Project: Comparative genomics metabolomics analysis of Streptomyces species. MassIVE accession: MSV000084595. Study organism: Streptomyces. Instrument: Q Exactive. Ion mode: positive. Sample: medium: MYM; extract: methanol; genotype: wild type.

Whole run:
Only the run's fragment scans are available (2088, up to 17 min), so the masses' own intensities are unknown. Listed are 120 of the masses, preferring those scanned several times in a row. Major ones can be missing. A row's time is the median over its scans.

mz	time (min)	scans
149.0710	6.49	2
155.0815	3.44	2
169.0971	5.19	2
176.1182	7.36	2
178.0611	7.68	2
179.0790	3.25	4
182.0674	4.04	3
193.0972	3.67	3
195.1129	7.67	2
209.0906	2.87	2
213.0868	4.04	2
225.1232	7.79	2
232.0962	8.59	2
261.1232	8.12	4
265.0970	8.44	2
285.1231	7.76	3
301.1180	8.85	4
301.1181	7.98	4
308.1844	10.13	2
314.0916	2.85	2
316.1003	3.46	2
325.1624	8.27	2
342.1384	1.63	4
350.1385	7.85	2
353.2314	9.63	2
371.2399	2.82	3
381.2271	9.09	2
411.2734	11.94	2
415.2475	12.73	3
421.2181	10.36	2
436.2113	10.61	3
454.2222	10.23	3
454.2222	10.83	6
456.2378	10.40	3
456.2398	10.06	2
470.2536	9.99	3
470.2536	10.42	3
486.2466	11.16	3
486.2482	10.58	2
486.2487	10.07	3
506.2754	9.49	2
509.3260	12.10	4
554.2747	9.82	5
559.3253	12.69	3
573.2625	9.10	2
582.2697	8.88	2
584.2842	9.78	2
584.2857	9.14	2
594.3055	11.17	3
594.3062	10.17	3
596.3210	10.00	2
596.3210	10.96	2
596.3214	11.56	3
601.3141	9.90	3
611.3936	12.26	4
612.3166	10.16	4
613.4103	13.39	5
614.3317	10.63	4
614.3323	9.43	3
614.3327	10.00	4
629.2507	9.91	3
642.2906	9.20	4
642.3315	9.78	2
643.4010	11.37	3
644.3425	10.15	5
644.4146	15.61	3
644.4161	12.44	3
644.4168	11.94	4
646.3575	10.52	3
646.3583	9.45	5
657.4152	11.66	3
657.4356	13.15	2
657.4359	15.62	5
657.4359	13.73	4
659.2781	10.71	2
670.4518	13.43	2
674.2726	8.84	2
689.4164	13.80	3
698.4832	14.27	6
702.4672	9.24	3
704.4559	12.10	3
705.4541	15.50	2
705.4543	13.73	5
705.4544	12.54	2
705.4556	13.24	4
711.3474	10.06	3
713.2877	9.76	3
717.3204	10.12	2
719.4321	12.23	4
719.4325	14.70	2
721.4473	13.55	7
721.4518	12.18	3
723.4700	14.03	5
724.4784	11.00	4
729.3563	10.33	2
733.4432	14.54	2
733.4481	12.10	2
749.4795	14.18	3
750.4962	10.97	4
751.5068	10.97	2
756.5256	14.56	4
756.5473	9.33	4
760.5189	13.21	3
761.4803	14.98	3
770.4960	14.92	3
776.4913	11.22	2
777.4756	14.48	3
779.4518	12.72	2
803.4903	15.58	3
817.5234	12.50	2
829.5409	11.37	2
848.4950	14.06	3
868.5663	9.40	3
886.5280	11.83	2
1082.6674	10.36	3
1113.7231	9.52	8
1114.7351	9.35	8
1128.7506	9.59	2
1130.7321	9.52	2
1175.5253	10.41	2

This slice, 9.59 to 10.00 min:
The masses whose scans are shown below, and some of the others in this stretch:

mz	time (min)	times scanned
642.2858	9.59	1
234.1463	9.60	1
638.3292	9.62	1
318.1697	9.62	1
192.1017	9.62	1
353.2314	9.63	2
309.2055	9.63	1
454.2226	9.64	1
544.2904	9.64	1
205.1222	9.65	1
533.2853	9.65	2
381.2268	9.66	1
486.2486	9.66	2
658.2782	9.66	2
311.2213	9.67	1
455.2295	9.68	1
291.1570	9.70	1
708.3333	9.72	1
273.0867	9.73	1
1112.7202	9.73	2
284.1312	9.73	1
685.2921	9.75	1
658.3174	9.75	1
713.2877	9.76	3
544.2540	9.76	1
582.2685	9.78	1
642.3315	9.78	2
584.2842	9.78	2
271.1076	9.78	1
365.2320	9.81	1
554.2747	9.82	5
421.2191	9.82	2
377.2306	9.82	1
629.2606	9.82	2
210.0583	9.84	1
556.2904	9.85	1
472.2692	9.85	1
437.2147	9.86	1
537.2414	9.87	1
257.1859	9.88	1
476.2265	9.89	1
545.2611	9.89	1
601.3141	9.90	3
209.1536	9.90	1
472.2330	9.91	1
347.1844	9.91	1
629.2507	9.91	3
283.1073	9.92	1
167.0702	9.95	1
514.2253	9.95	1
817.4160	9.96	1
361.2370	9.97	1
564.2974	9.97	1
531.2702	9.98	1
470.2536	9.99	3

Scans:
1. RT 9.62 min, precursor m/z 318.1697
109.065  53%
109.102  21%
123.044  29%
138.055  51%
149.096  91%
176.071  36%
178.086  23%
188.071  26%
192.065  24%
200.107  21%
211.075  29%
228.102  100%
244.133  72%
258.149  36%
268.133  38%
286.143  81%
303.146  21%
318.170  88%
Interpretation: The ion is C18H24NO4+.
Annotated peaks:
- 109.065 C7H9O+
- 109.102 C8H13+
- 123.044 C7H7O2+
- 138.055 C7H8NO2+
- 149.096 C10H13O+
- 176.071 C10H10NO2+
- 178.086 C10H12NO2+
- 188.071 C11H10NO2+
- 192.065 C10H10NO3+
- 200.107 C13H14NO+
- 228.102 C14H14NO2+
- 244.133 C15H18NO2+
- 258.149 C16H20NO2+
- 268.133 C17H18NO2+
- 286.143 C17H20NO3+
- 303.146 C17H21NO4+•
- 318.170 precursor

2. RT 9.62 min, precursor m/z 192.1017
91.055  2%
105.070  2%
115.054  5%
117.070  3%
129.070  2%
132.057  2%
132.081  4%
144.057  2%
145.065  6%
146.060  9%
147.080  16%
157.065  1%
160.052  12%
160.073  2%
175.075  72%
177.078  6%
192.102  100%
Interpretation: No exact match. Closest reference: 2-Methyl-5-hydroxytryptamine, Cc1[nH]c2ccc(O)cc2c1CCN ([M+H]+ 191.1179), shifted by +0.9840 (+O -HN). That gives C11H13NO2 ([M+H]+). The link is tentative.
Annotated peaks:
- 91.055 C7H7+
- 105.070 C8H9+
- 129.070 C10H9+
- 145.065 C10H9O+
- 146.060 C9H8NO+
- 147.080 C10H11O+
- 157.065 C11H9O+
- 160.052 C10H8O2+•
- 175.075 C11H11O2+
- 192.102 precursor

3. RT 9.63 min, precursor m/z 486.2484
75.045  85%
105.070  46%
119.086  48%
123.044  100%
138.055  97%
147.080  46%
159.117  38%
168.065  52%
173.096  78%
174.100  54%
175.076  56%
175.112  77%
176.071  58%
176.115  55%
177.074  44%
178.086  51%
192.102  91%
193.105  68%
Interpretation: The ion is C27H36NO7+.
Annotated peaks:
- 75.045 C3H7O2+
- 105.070 C8H9+
- 119.086 C9H11+
- 123.044 C7H7O2+
- 138.055 C7H8NO2+
- 147.080 C10H11O+
- 159.117 C12H15+
- 168.065 C8H10NO3+
- 173.096 C12H13O+
- 175.076 C11H11O2+
- 175.112 C12H15O+
- 176.071 C10H10NO2+
- 178.086 C10H12NO2+
- 192.102 C11H14NO2+

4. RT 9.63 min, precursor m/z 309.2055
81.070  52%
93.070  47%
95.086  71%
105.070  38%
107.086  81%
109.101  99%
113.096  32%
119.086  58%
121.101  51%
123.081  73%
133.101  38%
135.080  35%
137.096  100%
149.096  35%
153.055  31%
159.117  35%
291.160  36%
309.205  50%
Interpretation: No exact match. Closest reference: FA 18:3;O2 ([M+H-H2O]+ 293.2111), shifted by +15.9949 (+O). That gives C18H29O4+. The formula is firmer than the structure.
Annotated peaks:
- 81.070 C6H9+
- 93.070 C7H9+
- 95.086 C7H11+
- 105.070 C8H9+
- 107.086 C8H11+
- 109.101 C8H13+
- 113.096 C7H13O+
- 119.086 C9H11+
- 121.101 C9H13+
- 123.081 C8H11O+
- 133.101 C10H13+
- 135.080 C9H11O+
- 137.096 C9H13O+
- 149.096 C10H13O+
- 159.117 C12H15+
- 309.205 precursor

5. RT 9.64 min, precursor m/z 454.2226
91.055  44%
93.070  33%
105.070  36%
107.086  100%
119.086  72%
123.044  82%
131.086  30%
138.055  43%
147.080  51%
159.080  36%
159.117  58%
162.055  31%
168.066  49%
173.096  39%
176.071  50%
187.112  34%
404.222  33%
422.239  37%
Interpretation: The ion is C26H32NO6+.
Annotated peaks:
- 91.055 C7H7+
- 93.070 C7H9+
- 105.070 C8H9+
- 107.086 C8H11+
- 119.086 C9H11+
- 123.044 C7H7O2+
- 131.086 C10H11+
- 138.055 C7H8NO2+
- 147.080 C10H11O+
- 159.080 C11H11O+
- 159.117 C12H15+
- 162.055 C9H8NO2+
- 168.066 C8H10NO3+
- 173.096 C12H13O+
- 176.071 C10H10NO2+
- 187.112 C13H15O+

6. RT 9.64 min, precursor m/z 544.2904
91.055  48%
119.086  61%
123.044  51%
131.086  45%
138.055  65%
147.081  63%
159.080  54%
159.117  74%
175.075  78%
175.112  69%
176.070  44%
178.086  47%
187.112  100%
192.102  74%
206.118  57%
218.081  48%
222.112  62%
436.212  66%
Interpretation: The ion is C30H42NO8+.
Annotated peaks:
- 91.055 C7H7+
- 119.086 C9H11+
- 123.044 C7H7O2+
- 131.086 C10H11+
- 138.055 C7H8NO2+
- 147.081 C10H11O+
- 159.080 C11H11O+
- 159.117 C12H15+
- 175.075 C11H11O2+
- 175.112 C12H15O+
- 176.070 C10H10NO2+
- 178.086 C10H12NO2+
- 187.112 C13H15O+
- 192.102 C11H14NO2+
- 206.118 C12H16NO2+
- 218.081 C12H12NO3+
- 222.112 C12H16NO3+

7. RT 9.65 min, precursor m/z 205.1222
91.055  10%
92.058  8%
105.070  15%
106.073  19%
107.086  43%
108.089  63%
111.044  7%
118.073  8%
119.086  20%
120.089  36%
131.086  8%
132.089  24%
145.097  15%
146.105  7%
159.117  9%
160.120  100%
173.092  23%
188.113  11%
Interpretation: The ion is C13H17O2+. Some main peaks are unassigned, so the spectrum may be mixed.

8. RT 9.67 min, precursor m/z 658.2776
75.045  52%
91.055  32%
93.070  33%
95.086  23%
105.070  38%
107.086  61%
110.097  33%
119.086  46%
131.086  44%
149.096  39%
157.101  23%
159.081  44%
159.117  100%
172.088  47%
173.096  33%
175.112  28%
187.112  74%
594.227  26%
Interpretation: Low-mass fragments fit 159.117 C12H15+, 157.101 C12H13+, 149.096 C10H13O+, 131.086 C10H11+, 119.086 C9H11+, 110.097 C7H12N+, 107.086 C8H11+, 105.070 C8H9+, 95.086 C7H11+, 93.070 C7H9+, 91.055 C7H7+, 75.045 C3H7O2+. Possible markers: 91.055 (benzyl or tropylium).

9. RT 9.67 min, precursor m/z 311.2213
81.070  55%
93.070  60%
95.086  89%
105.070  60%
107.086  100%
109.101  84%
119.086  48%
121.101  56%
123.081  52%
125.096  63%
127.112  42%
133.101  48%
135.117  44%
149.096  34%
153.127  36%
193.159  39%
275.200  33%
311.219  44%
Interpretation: The ion is C18H31O4+.
Annotated peaks:
- 81.070 C6H9+
- 93.070 C7H9+
- 95.086 C7H11+
- 105.070 C8H9+
- 107.086 C8H11+
- 109.101 C8H13+
- 119.086 C9H11+
- 121.101 C9H13+
- 123.081 C8H11O+
- 125.096 C8H13O+
- 127.112 C8H15O+
- 133.101 C10H13+
- 135.117 C10H15+
- 149.096 C10H13O+
- 153.127 C10H17O+
- 193.159 C13H21O+
- 275.200 C18H27O2+
- 311.219 precursor

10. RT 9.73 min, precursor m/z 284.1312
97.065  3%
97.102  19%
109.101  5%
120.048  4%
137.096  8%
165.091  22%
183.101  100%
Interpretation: Precursor ion composition C14H22NO3S+; no structure assigned.
Annotated peaks:
- 97.102 C7H13+
- 109.101 C8H13+
- 120.048 C4H10NOS+
- 137.096 C9H13O+
- 165.091 C10H13O2+
- 183.101 C10H15O3+

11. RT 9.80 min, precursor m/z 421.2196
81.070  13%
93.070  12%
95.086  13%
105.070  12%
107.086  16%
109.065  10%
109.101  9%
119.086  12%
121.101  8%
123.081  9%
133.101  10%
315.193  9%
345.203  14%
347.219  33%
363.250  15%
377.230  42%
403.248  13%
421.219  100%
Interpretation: Best ion formula, uncertain: C21H34NaO7+. Another ion of the same compound would help confirm this.
Annotated peaks:
- 81.070 C6H9+
- 93.070 C7H9+
- 95.086 C7H11+
- 105.070 C8H9+
- 107.086 C8H11+
- 109.065 C7H9O+
- 109.101 C8H13+
- 119.086 C9H11+
- 121.101 C9H13+
- 123.081 C8H11O+
- 133.101 C10H13+
- 315.193 C18H28NaO3+
- 345.203 C19H30NaO4+
- 347.219 C19H32NaO4+
- 377.230 C20H34NaO5+
- 421.219 precursor

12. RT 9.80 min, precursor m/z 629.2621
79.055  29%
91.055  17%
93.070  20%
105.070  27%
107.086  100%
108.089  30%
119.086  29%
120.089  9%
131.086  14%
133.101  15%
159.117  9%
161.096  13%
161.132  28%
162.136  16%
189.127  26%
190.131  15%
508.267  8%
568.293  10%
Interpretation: Low-mass fragments fit 161.132 C12H17+, 161.096 C11H13O+, 159.117 C12H15+, 133.101 C10H13+, 131.086 C10H11+, 119.086 C9H11+, 107.086 C8H11+, 105.070 C8H9+, 93.070 C7H9+, 91.055 C7H7+, 79.055 C6H7+. Possible markers: 91.055 (benzyl or tropylium).

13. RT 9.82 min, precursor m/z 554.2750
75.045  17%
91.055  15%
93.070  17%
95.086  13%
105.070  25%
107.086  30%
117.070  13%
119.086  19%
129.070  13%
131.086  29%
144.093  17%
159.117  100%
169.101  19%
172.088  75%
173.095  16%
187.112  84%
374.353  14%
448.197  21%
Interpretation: Best ion formula, uncertain: C31H40NO8+.
Structure candidates for C31H39NO8 [M+H]+, most likely first:
- divergolide E, CCC1C=CC(C(O)C=C(C)C)OC(=O)C(C)=CCC(=O)Nc2cc(O)cc3c2OC2(CC1)CC(=O)C(C)C3O2 0.24
- divergolide H, CCC1C=CC(O)C(C=C(C)C)OC(=O)C(C)=CCC(=O)Nc2cc(O)cc3c2OC2(CC1)CC(=O)C(C)C3O2 0.03
- none of these 0.73
Annotated peaks:
- 75.045 C3H7O2+
- 91.055 C7H7+
- 93.070 C7H9+
- 95.086 C7H11+
- 105.070 C8H9+
- 107.086 C8H11+
- 117.070 C9H9+
- 119.086 C9H11+
- 129.070 C10H9+
- 131.086 C10H11+
- 144.093 C11H12+•
- 159.117 C12H15+
- 169.101 C13H13+
- 172.088 C12H12O+•
- 187.112 C13H15O+
- 448.197 C23H30NO8+

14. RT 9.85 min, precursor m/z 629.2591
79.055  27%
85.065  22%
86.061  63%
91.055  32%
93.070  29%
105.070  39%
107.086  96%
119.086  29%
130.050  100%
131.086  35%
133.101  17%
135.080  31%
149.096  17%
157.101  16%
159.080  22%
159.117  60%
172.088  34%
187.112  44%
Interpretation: Low-mass fragments fit 159.117 C12H15+, 157.101 C12H13+, 149.096 C10H13O+, 135.080 C9H11O+, 133.101 C10H13+, 131.086 C10H11+, 130.050 C5H8NO3+, 119.086 C9H11+, 107.086 C8H11+, 105.070 C8H9+, 93.070 C7H9+, 91.055 C7H7+, 86.061 C4H8NO+, 85.065 C5H9O+, 79.055 C6H7+. Possible markers: 91.055 (benzyl or tropylium).

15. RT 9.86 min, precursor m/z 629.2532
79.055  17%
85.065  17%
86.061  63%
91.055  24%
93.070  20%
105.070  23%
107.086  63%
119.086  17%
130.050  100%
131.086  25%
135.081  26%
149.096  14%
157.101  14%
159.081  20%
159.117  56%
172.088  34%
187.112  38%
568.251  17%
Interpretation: Low-mass fragments fit 159.117 C12H15+, 157.101 C12H13+, 149.096 C10H13O+, 135.081 C9H11O+, 131.086 C10H11+, 130.050 C5H8NO3+, 119.086 C9H11+, 107.086 C8H11+, 105.070 C8H9+, 93.070 C7H9+, 91.055 C7H7+, 86.061 C4H8NO+, 85.065 C5H9O+, 79.055 C6H7+. Possible markers: 91.055 (benzyl or tropylium).

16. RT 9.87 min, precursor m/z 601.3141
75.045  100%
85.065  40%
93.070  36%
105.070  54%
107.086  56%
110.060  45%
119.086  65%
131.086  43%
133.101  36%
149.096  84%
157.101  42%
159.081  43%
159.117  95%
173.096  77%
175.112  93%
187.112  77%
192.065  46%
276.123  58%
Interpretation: Best ion formula, uncertain: C32H45N2O9+. A better scan would help confirm this.
Structure candidates for C32H44N2O9 [M+H]+, most likely first:
- CC(C=CC(O)=C1C(=O)C(C(C)(C)C(N)=O)N(C2CCC(O)C(C)O2)C1=O)=CC(C)C1OC2(C)OC(C=CC23CO3)C1C 0.08
- CNC(=O)C(C)C1C(=O)C(C(O)=CC=C(C)CC(C)C2OC3(C)OC(C=CC34CO4)C2C)C(=O)N1C1C=CC(O)C(C)O1 0.03
- none of these 0.89
Annotated peaks:
- 75.045 C3H7O2+
- 85.065 C5H9O+
- 93.070 C7H9+
- 105.070 C8H9+
- 107.086 C8H11+
- 110.060 C6H8NO+
- 119.086 C9H11+
- 131.086 C10H11+
- 133.101 C10H13+
- 149.096 C10H13O+
- 157.101 C12H13+
- 159.081 C11H11O+
- 159.117 C12H15+
- 173.096 C12H13O+
- 175.112 C12H15O+
- 187.112 C13H15O+
- 192.065 C10H10NO3+
- 276.123 C15H18NO4+

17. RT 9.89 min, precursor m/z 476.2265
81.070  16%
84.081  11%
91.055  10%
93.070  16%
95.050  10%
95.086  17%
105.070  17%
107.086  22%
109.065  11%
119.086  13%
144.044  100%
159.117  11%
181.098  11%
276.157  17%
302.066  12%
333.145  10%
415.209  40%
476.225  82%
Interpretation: Low-mass fragments fit 159.117 C12H15+, 119.086 C9H11+, 109.065 C7H9O+, 107.086 C8H11+, 105.070 C8H9+, 95.086 C7H11+, 95.050 C6H7O+, 93.070 C7H9+, 91.055 C7H7+, 84.081 C5H10N+, 81.070 C6H9+.

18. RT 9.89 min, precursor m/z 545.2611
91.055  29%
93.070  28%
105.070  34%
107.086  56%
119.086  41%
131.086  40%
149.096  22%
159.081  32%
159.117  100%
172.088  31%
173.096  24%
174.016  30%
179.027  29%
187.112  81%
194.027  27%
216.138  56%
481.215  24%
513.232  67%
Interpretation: Low-mass fragments fit 159.117 C12H15+, 149.096 C10H13O+, 131.086 C10H11+, 119.086 C9H11+, 107.086 C8H11+, 105.070 C8H9+, 93.070 C7H9+, 91.055 C7H7+. Possible markers: 91.055 (benzyl or tropylium).

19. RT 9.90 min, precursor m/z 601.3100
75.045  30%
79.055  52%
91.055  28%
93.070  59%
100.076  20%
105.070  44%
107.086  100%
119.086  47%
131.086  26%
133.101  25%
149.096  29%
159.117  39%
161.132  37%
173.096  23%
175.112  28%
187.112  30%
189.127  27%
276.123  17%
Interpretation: Best ion formula, uncertain: C32H45N2O9+. A better scan would help confirm this.
Structure candidates for C32H44N2O9 [M+H]+, most likely first:
- CC(C=CC(O)=C1C(=O)C(C(C)(C)C(N)=O)N(C2CCC(O)C(C)O2)C1=O)=CC(C)C1OC2(C)OC(C=CC23CO3)C1C 0.09
- CNC(=O)C(C)C1C(=O)C(C(O)=CC=C(C)CC(C)C2OC3(C)OC(C=CC34CO4)C2C)C(=O)N1C1C=CC(O)C(C)O1 0.03
- none of these 0.88
Annotated peaks:
- 75.045 C3H7O2+
- 79.055 C6H7+
- 91.055 C7H7+
- 93.070 C7H9+
- 100.076 C5H10NO+
- 105.070 C8H9+
- 107.086 C8H11+
- 119.086 C9H11+
- 131.086 C10H11+
- 133.101 C10H13+
- 149.096 C10H13O+
- 159.117 C12H15+
- 161.132 C12H17+
- 173.096 C12H13O+
- 175.112 C12H15O+
- 187.112 C13H15O+
- 189.127 C13H17O+
- 276.123 C15H18NO4+

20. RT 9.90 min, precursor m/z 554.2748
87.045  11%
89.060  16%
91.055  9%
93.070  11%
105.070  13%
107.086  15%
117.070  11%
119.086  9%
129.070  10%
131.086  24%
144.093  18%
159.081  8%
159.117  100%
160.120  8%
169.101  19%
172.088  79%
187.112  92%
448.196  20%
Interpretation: Best ion formula, uncertain: C31H40NO8+.
Structure candidates for C31H39NO8 [M+H]+, most likely first:
- divergolide E, CCC1C=CC(C(O)C=C(C)C)OC(=O)C(C)=CCC(=O)Nc2cc(O)cc3c2OC2(CC1)CC(=O)C(C)C3O2 0.24
- divergolide H, CCC1C=CC(O)C(C=C(C)C)OC(=O)C(C)=CCC(=O)Nc2cc(O)cc3c2OC2(CC1)CC(=O)C(C)C3O2 0.03
- none of these 0.73
Annotated peaks:
- 87.045 C4H7O2+
- 91.055 C7H7+
- 93.070 C7H9+
- 105.070 C8H9+
- 107.086 C8H11+
- 117.070 C9H9+
- 119.086 C9H11+
- 129.070 C10H9+
- 131.086 C10H11+
- 144.093 C11H12+•
- 159.081 C11H11O+
- 159.117 C12H15+
- 169.101 C13H13+
- 172.088 C12H12O+•
- 187.112 C13H15O+
- 448.196 C23H30NO8+

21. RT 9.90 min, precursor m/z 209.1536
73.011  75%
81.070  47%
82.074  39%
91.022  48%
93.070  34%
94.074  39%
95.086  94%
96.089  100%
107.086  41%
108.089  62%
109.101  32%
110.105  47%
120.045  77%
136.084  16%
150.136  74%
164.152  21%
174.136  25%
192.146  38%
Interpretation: Ion C13H21O2+, likely [M+H]+ of C13H20O2; structure open. Some main peaks are unassigned, so the spectrum may be mixed.

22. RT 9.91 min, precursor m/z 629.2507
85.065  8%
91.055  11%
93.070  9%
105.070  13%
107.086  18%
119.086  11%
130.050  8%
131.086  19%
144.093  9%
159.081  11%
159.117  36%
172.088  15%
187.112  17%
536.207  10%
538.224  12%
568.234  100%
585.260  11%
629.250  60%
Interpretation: Ion C30H42N2NaO9S+, likely [M+Na]+ of C30H42N2O9S; structure open.
Annotated peaks:
- 85.065 C5H9O+
- 91.055 C7H7+
- 93.070 C7H9+
- 105.070 C8H9+
- 107.086 C8H11+
- 119.086 C9H11+
- 130.050 C5H8NO3+
- 131.086 C10H11+
- 159.081 C11H11O+
- 159.117 C12H15+
- 172.088 C12H12O+•
- 187.112 C13H15O+
- 538.224 C28H37NNaO6S+
- 568.234 C29H39NNaO7S+
- 585.260 C29H42N2NaO7S+
- 629.250 precursor

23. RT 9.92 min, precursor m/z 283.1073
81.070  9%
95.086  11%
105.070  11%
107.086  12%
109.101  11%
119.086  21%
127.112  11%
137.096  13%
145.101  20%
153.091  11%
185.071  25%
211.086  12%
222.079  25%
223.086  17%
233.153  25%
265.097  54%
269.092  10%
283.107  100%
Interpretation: Ion C16H15N2O3+, likely [M+H]+ of C16H14N2O3; structure open. A better scan would help confirm this.
Structure candidates, most likely first:
- 3,4,5-trihydroxy-1-(9H-pyrido[3,4-b]indol-1-yl)pentan-1-one, O=C(CC(O)C(O)CO)c1nccc2c1[nH]c1ccccc12 as [M+H-H2O]+ 0.04
- O=C(CO)CCC(=O)c1nccc2c1[nH]c1ccccc12 as [M+H]+ (in silico) 0.03
- OC12COC(Cc3nccc4c3[nH]c3ccccc34)C1O2 as [M+H]+ 0.03
- none of these 0.90
Annotated peaks:
- 81.070 C6H9+
- 105.070 C8H9+
- 107.086 C8H11+
- 119.086 C9H11+
- 185.071 C11H9N2O+
- 211.086 C13H11N2O+
- 222.079 C14H10N2O+•
- 223.086 C14H11N2O+
- 265.097 C16H13N2O2+
- 283.107 precursor

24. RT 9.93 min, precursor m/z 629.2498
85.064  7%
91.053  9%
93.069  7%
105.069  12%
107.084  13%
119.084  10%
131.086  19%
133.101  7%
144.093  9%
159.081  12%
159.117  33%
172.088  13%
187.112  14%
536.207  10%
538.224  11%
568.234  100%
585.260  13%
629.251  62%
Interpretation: Ion C30H42N2NaO9S+, likely [M+Na]+ of C30H42N2O9S; structure open.
Annotated peaks:
- 85.064 C5H9O+
- 131.086 C10H11+
- 133.101 C10H13+
- 159.081 C11H11O+
- 159.117 C12H15+
- 172.088 C12H12O+•
- 187.112 C13H15O+
- 536.207 C25H37NaO9S+•
- 538.224 C28H37NNaO6S+
- 568.234 C29H39NNaO7S+
- 585.260 C29H42N2NaO7S+
- 629.251 precursor

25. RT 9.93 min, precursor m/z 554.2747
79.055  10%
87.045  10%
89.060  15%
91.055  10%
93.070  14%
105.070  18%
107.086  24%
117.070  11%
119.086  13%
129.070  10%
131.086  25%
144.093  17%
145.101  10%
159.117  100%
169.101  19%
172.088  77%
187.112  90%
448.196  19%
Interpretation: Best ion formula, uncertain: C31H40NO8+.
Structure candidates for C31H39NO8 [M+H]+, most likely first:
- divergolide E, CCC1C=CC(C(O)C=C(C)C)OC(=O)C(C)=CCC(=O)Nc2cc(O)cc3c2OC2(CC1)CC(=O)C(C)C3O2 0.24
- divergolide H, CCC1C=CC(O)C(C=C(C)C)OC(=O)C(C)=CCC(=O)Nc2cc(O)cc3c2OC2(CC1)CC(=O)C(C)C3O2 0.03
- none of these 0.73
Annotated peaks:
- 79.055 C6H7+
- 87.045 C4H7O2+
- 91.055 C7H7+
- 93.070 C7H9+
- 105.070 C8H9+
- 107.086 C8H11+
- 117.070 C9H9+
- 119.086 C9H11+
- 129.070 C10H9+
- 131.086 C10H11+
- 144.093 C11H12+•
- 145.101 C11H13+
- 159.117 C12H15+
- 169.101 C13H13+
- 172.088 C12H12O+•
- 187.112 C13H15O+
- 448.196 C23H30NO8+

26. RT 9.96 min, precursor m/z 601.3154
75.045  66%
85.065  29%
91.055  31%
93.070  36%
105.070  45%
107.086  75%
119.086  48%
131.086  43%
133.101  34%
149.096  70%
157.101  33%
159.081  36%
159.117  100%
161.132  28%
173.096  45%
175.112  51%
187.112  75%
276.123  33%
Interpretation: Candidate ion formulas, none certain: C37H45O7+, score 0.75. The first would be C37H44O7 as [M+H]+. Assuming C37H45O7+: peaks explained: 187.112 C13H15O+, 175.112 C12H15O+, 173.096 C12H13O+, 161.132 C12H17+, 159.117 C12H15+, 159.081 C11H11O+, 157.101 C12H13+, 149.096 C10H13O+, 133.101 C10H13+, 131.086 C10H11+, 119.086 C9H11+, 107.086 C8H11+, 105.070 C8H9+, 93.070 C7H9+, 91.055 C7H7+, 85.065 C5H9O+, 75.045 C3H7O2+.

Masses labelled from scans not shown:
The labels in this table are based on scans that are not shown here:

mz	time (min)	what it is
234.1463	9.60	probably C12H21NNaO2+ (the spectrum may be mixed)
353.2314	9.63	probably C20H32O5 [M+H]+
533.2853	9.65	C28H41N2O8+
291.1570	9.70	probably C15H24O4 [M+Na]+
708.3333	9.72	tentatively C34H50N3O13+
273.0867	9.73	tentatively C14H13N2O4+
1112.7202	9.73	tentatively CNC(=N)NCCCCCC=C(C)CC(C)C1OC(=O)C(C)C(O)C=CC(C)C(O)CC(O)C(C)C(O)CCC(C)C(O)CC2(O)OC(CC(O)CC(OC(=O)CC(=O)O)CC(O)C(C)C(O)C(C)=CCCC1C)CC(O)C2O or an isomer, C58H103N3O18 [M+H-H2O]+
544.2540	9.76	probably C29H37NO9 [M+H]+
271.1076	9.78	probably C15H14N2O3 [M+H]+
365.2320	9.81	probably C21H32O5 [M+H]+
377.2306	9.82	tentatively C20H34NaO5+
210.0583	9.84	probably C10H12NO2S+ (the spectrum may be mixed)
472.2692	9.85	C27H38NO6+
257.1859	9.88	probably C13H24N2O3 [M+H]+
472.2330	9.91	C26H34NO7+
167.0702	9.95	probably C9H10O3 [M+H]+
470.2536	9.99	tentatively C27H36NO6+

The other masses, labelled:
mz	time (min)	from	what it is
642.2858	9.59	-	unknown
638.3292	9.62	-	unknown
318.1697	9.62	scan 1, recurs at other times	C18H24NO4+ (perhaps background, or a peak's tail)
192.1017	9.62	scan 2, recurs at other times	probably C11H13NO2 [M+H]+ (perhaps background, or a peak's tail)
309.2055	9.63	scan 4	C18H29O4+
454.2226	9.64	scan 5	C26H32NO6+
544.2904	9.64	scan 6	C30H42NO8+
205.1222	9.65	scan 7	probably C13H17O2+ (the spectrum may be mixed)
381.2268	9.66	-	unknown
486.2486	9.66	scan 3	C27H36NO7+
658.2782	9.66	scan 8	unknown
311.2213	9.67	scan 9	C18H31O4+
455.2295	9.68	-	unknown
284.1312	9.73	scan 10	C14H22NO3S+
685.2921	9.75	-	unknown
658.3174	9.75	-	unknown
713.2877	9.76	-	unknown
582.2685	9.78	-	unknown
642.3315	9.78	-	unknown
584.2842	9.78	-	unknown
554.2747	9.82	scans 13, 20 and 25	tentatively C31H40NO8+
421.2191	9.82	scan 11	tentatively C21H34NaO7+
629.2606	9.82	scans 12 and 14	unknown
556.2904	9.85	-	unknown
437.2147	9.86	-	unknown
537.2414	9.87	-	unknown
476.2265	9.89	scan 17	unknown
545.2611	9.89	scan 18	unknown
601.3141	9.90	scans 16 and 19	tentatively C32H45N2O9+
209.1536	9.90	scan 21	probably C13H20O2 [M+H]+ (the spectrum may be mixed)
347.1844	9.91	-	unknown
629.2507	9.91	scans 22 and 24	probably C30H42N2O9S [M+Na]+
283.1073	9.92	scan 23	probably C16H14N2O3 [M+H]+
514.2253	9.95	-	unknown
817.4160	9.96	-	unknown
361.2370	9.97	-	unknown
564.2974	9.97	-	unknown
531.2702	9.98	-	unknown